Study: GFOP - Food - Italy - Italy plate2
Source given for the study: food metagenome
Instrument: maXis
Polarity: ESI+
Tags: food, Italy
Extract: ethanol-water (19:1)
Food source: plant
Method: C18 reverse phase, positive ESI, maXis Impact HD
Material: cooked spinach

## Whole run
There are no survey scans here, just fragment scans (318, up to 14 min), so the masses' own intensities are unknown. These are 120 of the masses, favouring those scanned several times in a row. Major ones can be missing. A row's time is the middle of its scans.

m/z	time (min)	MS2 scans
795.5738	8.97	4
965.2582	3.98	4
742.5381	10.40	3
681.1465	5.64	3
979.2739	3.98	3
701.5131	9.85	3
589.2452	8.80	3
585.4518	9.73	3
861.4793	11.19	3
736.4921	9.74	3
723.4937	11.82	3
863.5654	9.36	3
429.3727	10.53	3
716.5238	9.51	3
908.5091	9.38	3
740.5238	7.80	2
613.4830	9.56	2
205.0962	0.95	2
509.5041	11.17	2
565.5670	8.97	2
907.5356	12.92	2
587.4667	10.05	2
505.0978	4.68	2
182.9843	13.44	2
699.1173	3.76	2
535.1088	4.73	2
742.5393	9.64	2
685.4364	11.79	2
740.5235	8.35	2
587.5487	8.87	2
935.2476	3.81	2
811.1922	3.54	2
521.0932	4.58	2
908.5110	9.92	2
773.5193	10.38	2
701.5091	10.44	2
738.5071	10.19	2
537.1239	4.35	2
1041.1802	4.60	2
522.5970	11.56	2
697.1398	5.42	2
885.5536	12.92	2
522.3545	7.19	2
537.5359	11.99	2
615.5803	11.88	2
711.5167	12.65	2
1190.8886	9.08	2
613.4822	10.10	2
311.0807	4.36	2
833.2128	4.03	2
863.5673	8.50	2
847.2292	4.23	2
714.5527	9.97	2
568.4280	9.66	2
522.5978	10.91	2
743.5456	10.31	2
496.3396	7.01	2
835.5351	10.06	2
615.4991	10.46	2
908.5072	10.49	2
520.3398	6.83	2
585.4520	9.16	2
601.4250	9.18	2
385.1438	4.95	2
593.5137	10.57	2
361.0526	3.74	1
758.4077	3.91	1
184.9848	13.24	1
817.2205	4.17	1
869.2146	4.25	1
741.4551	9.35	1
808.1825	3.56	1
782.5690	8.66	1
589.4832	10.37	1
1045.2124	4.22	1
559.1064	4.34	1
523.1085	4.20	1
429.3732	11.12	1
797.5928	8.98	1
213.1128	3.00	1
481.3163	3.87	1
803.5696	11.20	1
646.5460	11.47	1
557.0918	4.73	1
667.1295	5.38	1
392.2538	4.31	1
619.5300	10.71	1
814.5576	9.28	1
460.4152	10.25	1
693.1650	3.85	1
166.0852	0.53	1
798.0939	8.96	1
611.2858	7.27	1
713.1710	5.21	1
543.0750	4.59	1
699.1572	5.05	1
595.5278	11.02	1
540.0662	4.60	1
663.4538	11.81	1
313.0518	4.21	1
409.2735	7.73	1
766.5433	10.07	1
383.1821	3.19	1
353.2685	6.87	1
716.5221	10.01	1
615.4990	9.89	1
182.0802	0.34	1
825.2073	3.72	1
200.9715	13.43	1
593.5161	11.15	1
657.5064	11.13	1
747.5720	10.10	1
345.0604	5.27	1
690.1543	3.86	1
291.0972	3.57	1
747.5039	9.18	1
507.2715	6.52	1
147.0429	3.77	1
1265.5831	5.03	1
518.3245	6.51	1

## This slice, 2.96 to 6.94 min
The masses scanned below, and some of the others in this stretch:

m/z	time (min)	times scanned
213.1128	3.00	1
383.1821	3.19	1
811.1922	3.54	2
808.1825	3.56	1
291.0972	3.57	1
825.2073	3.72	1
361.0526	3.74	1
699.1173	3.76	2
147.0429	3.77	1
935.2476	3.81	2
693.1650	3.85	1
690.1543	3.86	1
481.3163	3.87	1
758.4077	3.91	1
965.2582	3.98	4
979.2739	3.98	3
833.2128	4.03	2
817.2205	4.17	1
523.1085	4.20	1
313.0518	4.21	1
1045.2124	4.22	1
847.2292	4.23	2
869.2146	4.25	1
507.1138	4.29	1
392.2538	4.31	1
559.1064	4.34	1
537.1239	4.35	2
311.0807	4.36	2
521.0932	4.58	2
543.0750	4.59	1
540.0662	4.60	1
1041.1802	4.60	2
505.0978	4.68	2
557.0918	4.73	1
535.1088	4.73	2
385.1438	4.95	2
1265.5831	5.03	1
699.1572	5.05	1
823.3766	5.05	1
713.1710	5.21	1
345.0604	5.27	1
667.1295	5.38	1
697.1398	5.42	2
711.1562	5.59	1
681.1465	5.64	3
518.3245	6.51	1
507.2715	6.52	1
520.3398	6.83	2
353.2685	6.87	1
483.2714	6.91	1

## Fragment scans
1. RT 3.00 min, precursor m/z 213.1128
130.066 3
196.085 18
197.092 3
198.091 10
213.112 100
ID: Losses from the precursor: NH3 to 196.085. Likely formula C12H12N4 ([M+H]+, ion C12H13N4+). This scan alone may not settle the call. Confidence 0.82.
Candidates for C12H12N4 [M+H]+, with the chance of each: 0.35 Cc1cc2ncccc2c2nc(N)n(C)c12; 0.05 8-N-methyl-9H-pyrido[3,4-b]indole-3,8-diamine, CNc1cccc2c1[nH]c1cnc(N)cc12; 0.60 none of these

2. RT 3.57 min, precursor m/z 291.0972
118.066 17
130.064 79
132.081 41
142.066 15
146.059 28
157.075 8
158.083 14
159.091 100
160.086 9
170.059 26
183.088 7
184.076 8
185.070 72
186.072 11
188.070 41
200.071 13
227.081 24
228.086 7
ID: Fragments: 188.070 C11H10NO2+, 185.070 C11H9N2O+, 159.091 C10H11N2+, 146.059 C9H8NO+, 132.081 C9H10N+, 130.064 C9H8N+. [M+H]+ of C14H14N2O5; best candidate, uncertain: Malonyltryptophan, O=C(O)CC(=O)NC(Cc1c[nH]c2ccccc12)C(=O)O. Confidence 0.66. Class: Carboxylic acids and derivatives.
Candidates for C14H14N2O5 [M+H]+, with the chance of each: 0.66 Malonyltryptophan, O=C(O)CC(=O)NC(Cc1c[nH]c2ccccc12)C(=O)O; 0.34 none of these

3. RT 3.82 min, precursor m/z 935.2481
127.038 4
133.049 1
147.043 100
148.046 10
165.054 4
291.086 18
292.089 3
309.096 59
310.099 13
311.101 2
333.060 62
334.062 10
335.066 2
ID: Fragments: 333.060 C16H13O8+, 309.096 C15H17O7+, 147.043 C9H7O2+. [M+H]+ of C42H46O24; a weak lead is COc1c(O)cc2oc(-c3ccc(O)c(O)c3)c(OC3OC(COC4OC(CO)C(O)C(O)C4OC(=O)C=Cc4ccc(O)cc4)C(O)C(O)C3OC3OCC(O)(CO)C3O)c(=O)c2c1O or something close to it. Confidence 0.51. Class: Flavonoids.
Candidates for C42H46O24 [M+H]+, with the chance of each: 0.12 COc1c(O)cc2oc(-c3ccc(O)c(O)c3)c(OC3OC(COC4OC(CO)C(O)C(O)C4OC(=O)C=Cc4ccc(O)cc4)C(O)C(O)C3OC3OCC(O)(CO)C3O)c(=O)c2c1O; 0.88 none of these

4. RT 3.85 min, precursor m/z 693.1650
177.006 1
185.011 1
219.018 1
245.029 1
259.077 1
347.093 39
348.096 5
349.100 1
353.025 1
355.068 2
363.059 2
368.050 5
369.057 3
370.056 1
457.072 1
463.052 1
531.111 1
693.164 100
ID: Likely formula C29H34O18 ([M+Na]+, ion C29H34NaO18+). Confidence 0.96. Class: Flavonoids.
Candidates for C29H34O18 [M+Na]+, with the chance of each: 0.11 COc1cc(-c2oc3cc(O)c(OC)c(O)c3c(=O)c2OC2OC(COC3OC(CO)C(O)C(O)C3O)C(O)C(O)C2O)ccc1O; 0.07 COc1cc(-c2oc3cc(O)cc(O)c3c(=O)c2OC2OC(COC3OC(CO)C(O)C(O)C3O)C(O)C(O)C2O)cc(OC)c1O; 0.82 none of these

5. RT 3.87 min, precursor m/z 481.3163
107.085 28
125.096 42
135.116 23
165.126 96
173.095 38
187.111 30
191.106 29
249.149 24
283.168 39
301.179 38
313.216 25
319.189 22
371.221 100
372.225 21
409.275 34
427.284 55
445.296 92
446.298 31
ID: Ion formula C27H45O7+; adduct and structure open. Confidence 1.00. Class: Steroids and steroid derivatives.

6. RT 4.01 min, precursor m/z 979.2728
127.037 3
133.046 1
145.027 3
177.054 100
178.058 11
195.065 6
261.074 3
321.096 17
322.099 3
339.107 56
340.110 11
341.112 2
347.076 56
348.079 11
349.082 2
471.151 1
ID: Assigned product ions: 339.107 C16H19O8+, 321.096 C16H17O7+, 177.054 C10H9O3+. Likely formula C44H50O25 ([M+H]+, ion C44H51O25+). Confidence 0.99.
Candidates for C44H50O25 [M+H]+, with the chance of each: 0.18 COc1cc(C=CC(=O)OC2C(OCC3OC(Oc4c(-c5ccc(O)c(OC)c5)oc5cc(O)c(OC)c(O)c5c4=O)C(OC4OCC(O)(CO)C4O)C(O)C3O)OC(CO)C(O)C2O)ccc1O; 0.82 none of these

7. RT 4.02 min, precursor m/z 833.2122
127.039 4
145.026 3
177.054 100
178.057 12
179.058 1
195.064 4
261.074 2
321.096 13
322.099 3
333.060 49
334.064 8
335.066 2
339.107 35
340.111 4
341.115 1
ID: Assigned ions: 339.107 C16H19O8+, 333.060 C16H13O8+, 177.054 C10H9O3+. [M+H]+ of C38H40O21; a weak lead is COc1cc(C=CC(=O)OC2C(OCC3OC(Oc4c(-c5ccc(O)c(O)c5)oc5cc(O)c(OC)c(O)c5c4=O)C(O)C(O)C3O)OC(CO)C(O)C2O)ccc1O or something close to it. Confidence 0.53.
Candidates for C38H40O21 [M+H]+, with the chance of each: 0.15 COc1cc(C=CC(=O)OC2C(OCC3OC(Oc4c(-c5ccc(O)c(O)c5)oc5cc(O)c(OC)c(O)c5c4=O)C(O)C(O)C3O)OC(CO)C(O)C2O)ccc1O; 0.04 COc1cc(C=CC(=O)OC2C(OC3C(Oc4c(-c5ccc(O)c(O)c5)oc5cc(O)c(OC)c(O)c5c4=O)OC(CO)C(O)C3O)OC(CO)C(O)C2O)ccc1O (in silico); 0.81 none of these

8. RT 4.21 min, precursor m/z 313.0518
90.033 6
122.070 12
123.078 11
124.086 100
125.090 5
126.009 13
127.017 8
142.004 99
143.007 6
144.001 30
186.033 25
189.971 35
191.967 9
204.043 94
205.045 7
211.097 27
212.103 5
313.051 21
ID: [M+H]+ of C12H13ClN4O2S; best candidate, uncertain: Cc1cc(C)nc(NS(=O)(=O)c2ccc(N)c(Cl)c2)n1. Confidence 0.65. Class: Benzene and substituted derivatives.
Candidates for C12H13ClN4O2S [M+H]+, with the chance of each: 0.65 Cc1cc(C)nc(NS(=O)(=O)c2ccc(N)c(Cl)c2)n1; 0.05 Cc1cc(C)nc(NS(=O)(=O)c2ccc(N)cc2Cl)n1; 0.30 none of these

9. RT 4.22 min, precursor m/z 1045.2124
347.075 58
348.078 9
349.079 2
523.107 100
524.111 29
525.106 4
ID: Ion formula C46H45O28+; adduct and structure open. This ion alone may not settle the call. Much of the strong signal is not assigned to this ion.

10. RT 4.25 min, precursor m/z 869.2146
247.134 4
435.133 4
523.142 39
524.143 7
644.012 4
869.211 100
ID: Ion formula probably C39H42NaO21+. Confidence 0.53.
Candidates for C39H42O21 [M+Na]+, with the chance of each: 0.22 Spinacetin 3-(2''-feruloylgentiobioside), COc1cc(C=CC(=O)OC2C(OCC3OC(Oc4c(-c5ccc(O)c(OC)c5)oc5cc(O)c(OC)c(O)c5c4=O)C(O)C(O)C3O)OC(CO)C(O)C2O)ccc1O; 0.78 none of these

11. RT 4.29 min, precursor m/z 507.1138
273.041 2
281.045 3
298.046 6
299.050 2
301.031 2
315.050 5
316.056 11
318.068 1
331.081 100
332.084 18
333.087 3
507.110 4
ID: Losses from the precursor: C6H8O6 to 331.081. Likely formula C23H22O13 ([M+H]+, ion C23H23O13+). Confidence 0.94. Class: Flavonoids.
Candidates for C23H22O13 [M+H]+, with the chance of each: 0.13 7-GlcA tricin, COc1cc(-c2cc(=O)c3c(O)cc(OC4OC(C(=O)O)C(O)C(O)C4O)cc3o2)cc(OC)c1O; 0.87 none of these

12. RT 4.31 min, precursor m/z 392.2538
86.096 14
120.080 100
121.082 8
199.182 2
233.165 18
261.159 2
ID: [M+H]+ of C21H33N3O4; a weak lead is Phe-Leu-Ile, CCC(C)C(NC(=O)C(CC(C)C)NC(=O)C(N)Cc1ccccc1)C(=O)O or something close to it. Confidence 0.53.

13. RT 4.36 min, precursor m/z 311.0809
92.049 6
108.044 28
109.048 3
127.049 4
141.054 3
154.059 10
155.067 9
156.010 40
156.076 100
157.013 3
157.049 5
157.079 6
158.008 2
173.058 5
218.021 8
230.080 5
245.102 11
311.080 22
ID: Fragment formulas: 245.102 C12H13N4O2+, 218.021 C6H8N3O4S+, 156.076 C6H10N3O2+, 156.010 C6H6NO2S+, 154.059 C6H8N3O2+, 108.044 C6H6NO+. [M+H]+ of C12H14N4O4S, probably Sulfadimethoxine, COc1cc(NS(=O)(=O)c2ccc(N)cc2)nc(OC)n1. Confidence 0.79. Class: Benzene and substituted derivatives.
Candidates for C12H14N4O4S [M+H]+, with the chance of each: 0.79 Sulfadimethoxine, COc1cc(NS(=O)(=O)c2ccc(N)cc2)nc(OC)n1; 0.09 sulphamoprine, COc1cc(OC)nc(NS(=O)(=O)c2ccc(N)cc2)n1; 0.05 Sulfadoxine, COc1ncnc(NS(=O)(=O)c2ccc(N)cc2)c1OC; 0.07 none of these

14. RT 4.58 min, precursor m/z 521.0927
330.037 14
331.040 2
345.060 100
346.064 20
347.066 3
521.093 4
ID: Losses from the precursor: C6H8O6 to 345.060. [M+H]+ of C23H20O14; a weak lead is COc1c(-c2ccc(OC3OC(C(=O)O)C(O)C(O)C3O)c(O)c2)oc2cc3c(c(O)c2c1=O)OCO3 or something close to it. Confidence 0.51. Class: Flavonoids.
Candidates for C23H20O14 [M+H]+, with the chance of each: 0.24 COc1c(-c2ccc(OC3OC(C(=O)O)C(O)C(O)C3O)c(O)c2)oc2cc3c(c(O)c2c1=O)OCO3; 0.76 none of these

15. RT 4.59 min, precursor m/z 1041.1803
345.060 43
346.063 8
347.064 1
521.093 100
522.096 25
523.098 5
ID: Elutes with scan 14, and the two masses fit one molecule, C23H20O14, as [M+H]+ there and [2M+H]+ here. That would make the ion C46H41O28+.

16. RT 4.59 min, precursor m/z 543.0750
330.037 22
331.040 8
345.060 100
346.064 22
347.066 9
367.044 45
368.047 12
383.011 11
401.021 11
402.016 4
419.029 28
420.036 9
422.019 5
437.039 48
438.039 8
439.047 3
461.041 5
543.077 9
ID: Elutes with scan 14, and together they fit one molecule, C23H20O14, as [M+H]+ there and [M+Na]+ here. [M+Na]+ of C23H20O14; a weak lead is COc1c(-c2ccc(OC3OC(C(=O)O)C(O)C(O)C3O)c(O)c2)oc2cc3c(c(O)c2c1=O)OCO3 or something close to it. Confidence 0.51.
Candidates for C23H20O14 [M+Na]+, with the chance of each: 0.27 COc1c(-c2ccc(OC3OC(C(=O)O)C(O)C(O)C3O)c(O)c2)oc2cc3c(c(O)c2c1=O)OCO3; 0.73 none of these

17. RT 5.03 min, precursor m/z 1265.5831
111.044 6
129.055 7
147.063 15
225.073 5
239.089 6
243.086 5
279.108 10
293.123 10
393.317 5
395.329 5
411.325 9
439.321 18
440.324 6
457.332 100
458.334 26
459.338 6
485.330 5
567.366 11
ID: Ion formula C59H93O29+; adduct and structure open.

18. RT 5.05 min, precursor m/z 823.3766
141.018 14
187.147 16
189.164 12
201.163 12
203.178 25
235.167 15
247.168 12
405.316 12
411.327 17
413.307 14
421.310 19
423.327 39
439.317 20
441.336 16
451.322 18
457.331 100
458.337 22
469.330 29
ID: Fragments with one fitting formula: 141.018 C6H5O4+.

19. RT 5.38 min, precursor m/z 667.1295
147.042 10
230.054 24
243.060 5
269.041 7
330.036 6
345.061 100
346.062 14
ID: Ranked ion formulas (unconfirmed): C30H28NaO16+, score 0.16.

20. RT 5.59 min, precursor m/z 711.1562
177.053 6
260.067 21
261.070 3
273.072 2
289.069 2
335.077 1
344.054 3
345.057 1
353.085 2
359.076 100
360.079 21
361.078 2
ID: Ion formula probably C34H31O17+. Confidence 0.58.

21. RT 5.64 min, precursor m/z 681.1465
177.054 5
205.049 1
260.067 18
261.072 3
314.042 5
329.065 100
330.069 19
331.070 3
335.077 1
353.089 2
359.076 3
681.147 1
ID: Ion formula probably C33H29O16+. Confidence 0.74.

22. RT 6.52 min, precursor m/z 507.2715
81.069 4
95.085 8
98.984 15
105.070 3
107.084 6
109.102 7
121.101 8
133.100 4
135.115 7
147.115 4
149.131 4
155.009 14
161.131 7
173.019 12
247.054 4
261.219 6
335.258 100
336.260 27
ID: Fragment formulas: 335.258 C21H35O3+, 173.019 C3H10O6P+, 155.009 C3H8O5P+, 121.101 C9H13+, 98.984 H4O4P+, 95.085 C7H11+. Probably LPG 18:3, C24H43O9P, as [M+H]+. Confidence 0.75.

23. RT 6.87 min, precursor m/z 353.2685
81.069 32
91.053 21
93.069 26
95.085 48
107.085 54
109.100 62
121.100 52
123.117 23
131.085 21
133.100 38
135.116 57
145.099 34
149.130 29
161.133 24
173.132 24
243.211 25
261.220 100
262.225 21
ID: A weak lead: MG 18:3, C21H36O4, [M+H]+. Confidence 0.51.

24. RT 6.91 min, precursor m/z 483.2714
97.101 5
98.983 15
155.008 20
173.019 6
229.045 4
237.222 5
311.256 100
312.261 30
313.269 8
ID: Assigned product ions: 311.256 C19H35O3+, 173.019 C3H10O6P+, 98.983 H4O4P+, 97.101 C7H13+. A weak lead: LPG 16:1, C22H43O9P, [M+H]+. Confidence 0.57.

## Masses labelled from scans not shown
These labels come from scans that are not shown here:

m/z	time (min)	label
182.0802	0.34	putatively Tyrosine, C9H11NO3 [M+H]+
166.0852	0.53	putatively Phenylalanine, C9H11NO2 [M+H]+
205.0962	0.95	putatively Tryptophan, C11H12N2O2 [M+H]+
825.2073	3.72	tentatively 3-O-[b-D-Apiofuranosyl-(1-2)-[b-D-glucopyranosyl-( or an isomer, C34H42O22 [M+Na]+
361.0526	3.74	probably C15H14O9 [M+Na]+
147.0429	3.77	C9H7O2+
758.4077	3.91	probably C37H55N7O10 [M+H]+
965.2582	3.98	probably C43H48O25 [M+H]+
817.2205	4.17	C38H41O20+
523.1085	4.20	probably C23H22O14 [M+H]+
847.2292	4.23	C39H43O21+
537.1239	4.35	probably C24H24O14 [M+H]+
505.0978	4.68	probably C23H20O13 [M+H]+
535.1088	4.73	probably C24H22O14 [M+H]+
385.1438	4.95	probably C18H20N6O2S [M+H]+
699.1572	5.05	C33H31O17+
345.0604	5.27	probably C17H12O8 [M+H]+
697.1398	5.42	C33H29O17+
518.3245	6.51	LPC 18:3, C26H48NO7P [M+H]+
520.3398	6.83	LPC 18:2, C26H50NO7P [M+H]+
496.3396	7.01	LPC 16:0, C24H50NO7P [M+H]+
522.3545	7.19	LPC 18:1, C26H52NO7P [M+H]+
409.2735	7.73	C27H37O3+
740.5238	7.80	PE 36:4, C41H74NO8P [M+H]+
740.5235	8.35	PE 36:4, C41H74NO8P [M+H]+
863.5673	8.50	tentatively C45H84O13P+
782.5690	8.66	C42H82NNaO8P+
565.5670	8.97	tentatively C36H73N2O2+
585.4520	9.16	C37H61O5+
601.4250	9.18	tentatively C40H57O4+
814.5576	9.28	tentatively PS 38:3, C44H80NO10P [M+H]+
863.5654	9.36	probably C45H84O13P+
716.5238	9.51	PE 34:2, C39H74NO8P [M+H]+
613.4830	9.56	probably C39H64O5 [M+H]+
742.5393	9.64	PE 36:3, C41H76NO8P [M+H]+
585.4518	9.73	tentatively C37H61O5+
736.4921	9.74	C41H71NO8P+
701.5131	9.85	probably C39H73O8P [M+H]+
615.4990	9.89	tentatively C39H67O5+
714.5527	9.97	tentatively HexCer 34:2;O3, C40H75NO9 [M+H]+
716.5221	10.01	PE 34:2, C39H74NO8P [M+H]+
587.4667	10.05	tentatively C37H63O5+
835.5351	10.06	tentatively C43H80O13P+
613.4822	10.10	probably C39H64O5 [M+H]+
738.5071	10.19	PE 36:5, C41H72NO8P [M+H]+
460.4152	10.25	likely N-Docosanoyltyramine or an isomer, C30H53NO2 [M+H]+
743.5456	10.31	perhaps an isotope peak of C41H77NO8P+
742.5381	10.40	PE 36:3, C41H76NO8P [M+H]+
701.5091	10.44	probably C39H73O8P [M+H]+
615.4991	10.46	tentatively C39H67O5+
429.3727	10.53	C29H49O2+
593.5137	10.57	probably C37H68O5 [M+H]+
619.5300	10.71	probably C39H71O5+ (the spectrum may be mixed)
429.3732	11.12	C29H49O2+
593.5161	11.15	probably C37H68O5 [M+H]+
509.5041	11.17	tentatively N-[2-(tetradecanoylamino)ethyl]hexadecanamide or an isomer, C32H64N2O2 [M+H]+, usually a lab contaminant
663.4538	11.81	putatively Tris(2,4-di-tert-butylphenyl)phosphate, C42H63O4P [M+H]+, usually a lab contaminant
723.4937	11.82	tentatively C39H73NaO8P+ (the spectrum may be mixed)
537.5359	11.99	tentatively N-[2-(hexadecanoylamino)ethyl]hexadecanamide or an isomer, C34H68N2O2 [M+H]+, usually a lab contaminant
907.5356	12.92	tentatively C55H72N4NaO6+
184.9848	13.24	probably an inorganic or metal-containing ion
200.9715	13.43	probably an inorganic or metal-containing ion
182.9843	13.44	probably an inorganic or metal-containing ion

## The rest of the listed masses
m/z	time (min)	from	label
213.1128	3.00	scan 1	probably C12H12N4 [M+H]+
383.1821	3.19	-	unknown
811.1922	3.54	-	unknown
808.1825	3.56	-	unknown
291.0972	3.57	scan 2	tentatively Malonyltryptophan, C14H14N2O5 [M+H]+
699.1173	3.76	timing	probably [2M+Na]+ of the molecule that gives 361.0526 (C15H14O9)
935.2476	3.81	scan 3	tentatively COc1c(O)cc2oc(-c3ccc(O)c(O)c3)c(OC3OC(COC4OC(CO)C(O)C(O)C4OC(=O)C=Cc4ccc(O)cc4)C(O)C(O)C3OC3OCC(O)(CO)C3O)c(=O)c2c1O or an isomer, C42H46O24 [M+H]+
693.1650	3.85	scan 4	probably C29H34O18 [M+Na]+
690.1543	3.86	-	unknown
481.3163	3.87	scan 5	C27H45O7+
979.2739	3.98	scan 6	probably C44H50O25 [M+H]+
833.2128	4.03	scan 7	tentatively COc1cc(C=CC(=O)OC2C(OCC3OC(Oc4c(-c5ccc(O)c(O)c5)oc5cc(O)c(OC)c(O)c5c4=O)C(O)C(O)C3O)OC(CO)C(O)C2O)ccc1O or an isomer, C38H40O21 [M+H]+
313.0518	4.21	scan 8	tentatively Cc1cc(C)nc(NS(=O)(=O)c2ccc(N)c(Cl)c2)n1, C12H13ClN4O2S [M+H]+, often an added standard
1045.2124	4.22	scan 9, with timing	probably [2M+H]+ of the molecule that gives 523.1085 (C23H22O14)
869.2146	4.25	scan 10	tentatively C39H42NaO21+
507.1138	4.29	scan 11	probably C23H22O13 [M+H]+
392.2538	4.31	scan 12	tentatively Phe-Leu-Ile or an isomer, C21H33N3O4 [M+H]+
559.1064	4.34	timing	probably [M+Na]+ of the molecule that gives 537.1239 (C24H24O14)
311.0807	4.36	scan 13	likely Sulfadimethoxine, C12H14N4O4S [M+H]+, often an added standard
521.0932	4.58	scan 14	tentatively COc1c(-c2ccc(OC3OC(C(=O)O)C(O)C(O)C3O)c(O)c2)oc2cc3c(c(O)c2c1=O)OCO3 or an isomer, C23H20O14 [M+H]+
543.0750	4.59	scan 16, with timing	probably [M+Na]+ of the molecule that gives 521.0932 (C23H20O14)
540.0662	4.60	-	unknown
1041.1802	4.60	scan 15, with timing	probably [2M+H]+ of the molecule that gives 521.0932 (C23H20O14)
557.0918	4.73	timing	probably [M+Na]+ of the molecule that gives 535.1088 (C24H22O14)
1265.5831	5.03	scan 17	probably C59H93O29+
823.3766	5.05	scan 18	unknown
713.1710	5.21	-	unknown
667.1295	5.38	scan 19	unknown
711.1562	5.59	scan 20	tentatively C34H31O17+
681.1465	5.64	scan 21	tentatively C33H29O16+
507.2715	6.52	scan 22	likely LPG 18:3, C24H43O9P [M+H]+
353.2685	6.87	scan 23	tentatively MG 18:3, C21H36O4 [M+H]+
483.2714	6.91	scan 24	tentatively LPG 16:1, C22H43O9P [M+H]+
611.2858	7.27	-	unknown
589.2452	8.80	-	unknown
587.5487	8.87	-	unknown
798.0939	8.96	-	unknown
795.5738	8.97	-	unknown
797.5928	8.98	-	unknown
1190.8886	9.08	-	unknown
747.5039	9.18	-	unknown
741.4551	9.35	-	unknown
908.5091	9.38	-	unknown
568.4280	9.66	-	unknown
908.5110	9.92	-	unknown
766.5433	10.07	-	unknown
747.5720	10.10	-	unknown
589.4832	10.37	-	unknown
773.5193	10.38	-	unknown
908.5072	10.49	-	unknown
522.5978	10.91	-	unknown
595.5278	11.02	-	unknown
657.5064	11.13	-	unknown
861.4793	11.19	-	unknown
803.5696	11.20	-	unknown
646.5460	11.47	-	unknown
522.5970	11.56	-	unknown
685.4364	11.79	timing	probably [M+Na]+ of the molecule that gives 663.4538 (putatively Tris(2,4-di-tert-butylphenyl)phosphate), usually a lab contaminant
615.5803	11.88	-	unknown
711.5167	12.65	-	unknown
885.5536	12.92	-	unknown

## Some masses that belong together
- At 3.74 min, 2 masses probably come from one molecule, C15H14O9: 361.0526 [M+Na]+ and 699.1173 [2M+Na]+.
- At 4.20 min, 2 masses probably come from one molecule, C23H22O14: 523.1085 [M+H]+ and 1045.2124 [2M+H]+.
- At 4.35 min, 2 masses probably come from one molecule, C24H24O14: 537.1239 [M+H]+ and 559.1064 [M+Na]+.
- At 4.58 min, 3 masses probably come from one molecule, tentatively COc1c(-c2ccc(OC3OC(C(=O)O)C(O)C(O)C3O)c(O)c2)oc2cc3c(c(O)c2c1=O)OCO3 or an isomer (C23H20O14): 521.0932 [M+H]+, 543.0750 [M+Na]+ and 1041.1802 [2M+H]+.
- At 4.73 min, 2 masses probably come from one molecule, C24H22O14: 535.1088 [M+H]+ and 557.0918 [M+Na]+.
- At 11.81 min, 2 masses probably come from one molecule, putatively Tris(2,4-di-tert-butylphenyl)phosphate (C42H63O4P), usually a lab contaminant: 663.4538 [M+H]+ and 685.4364 [M+Na]+.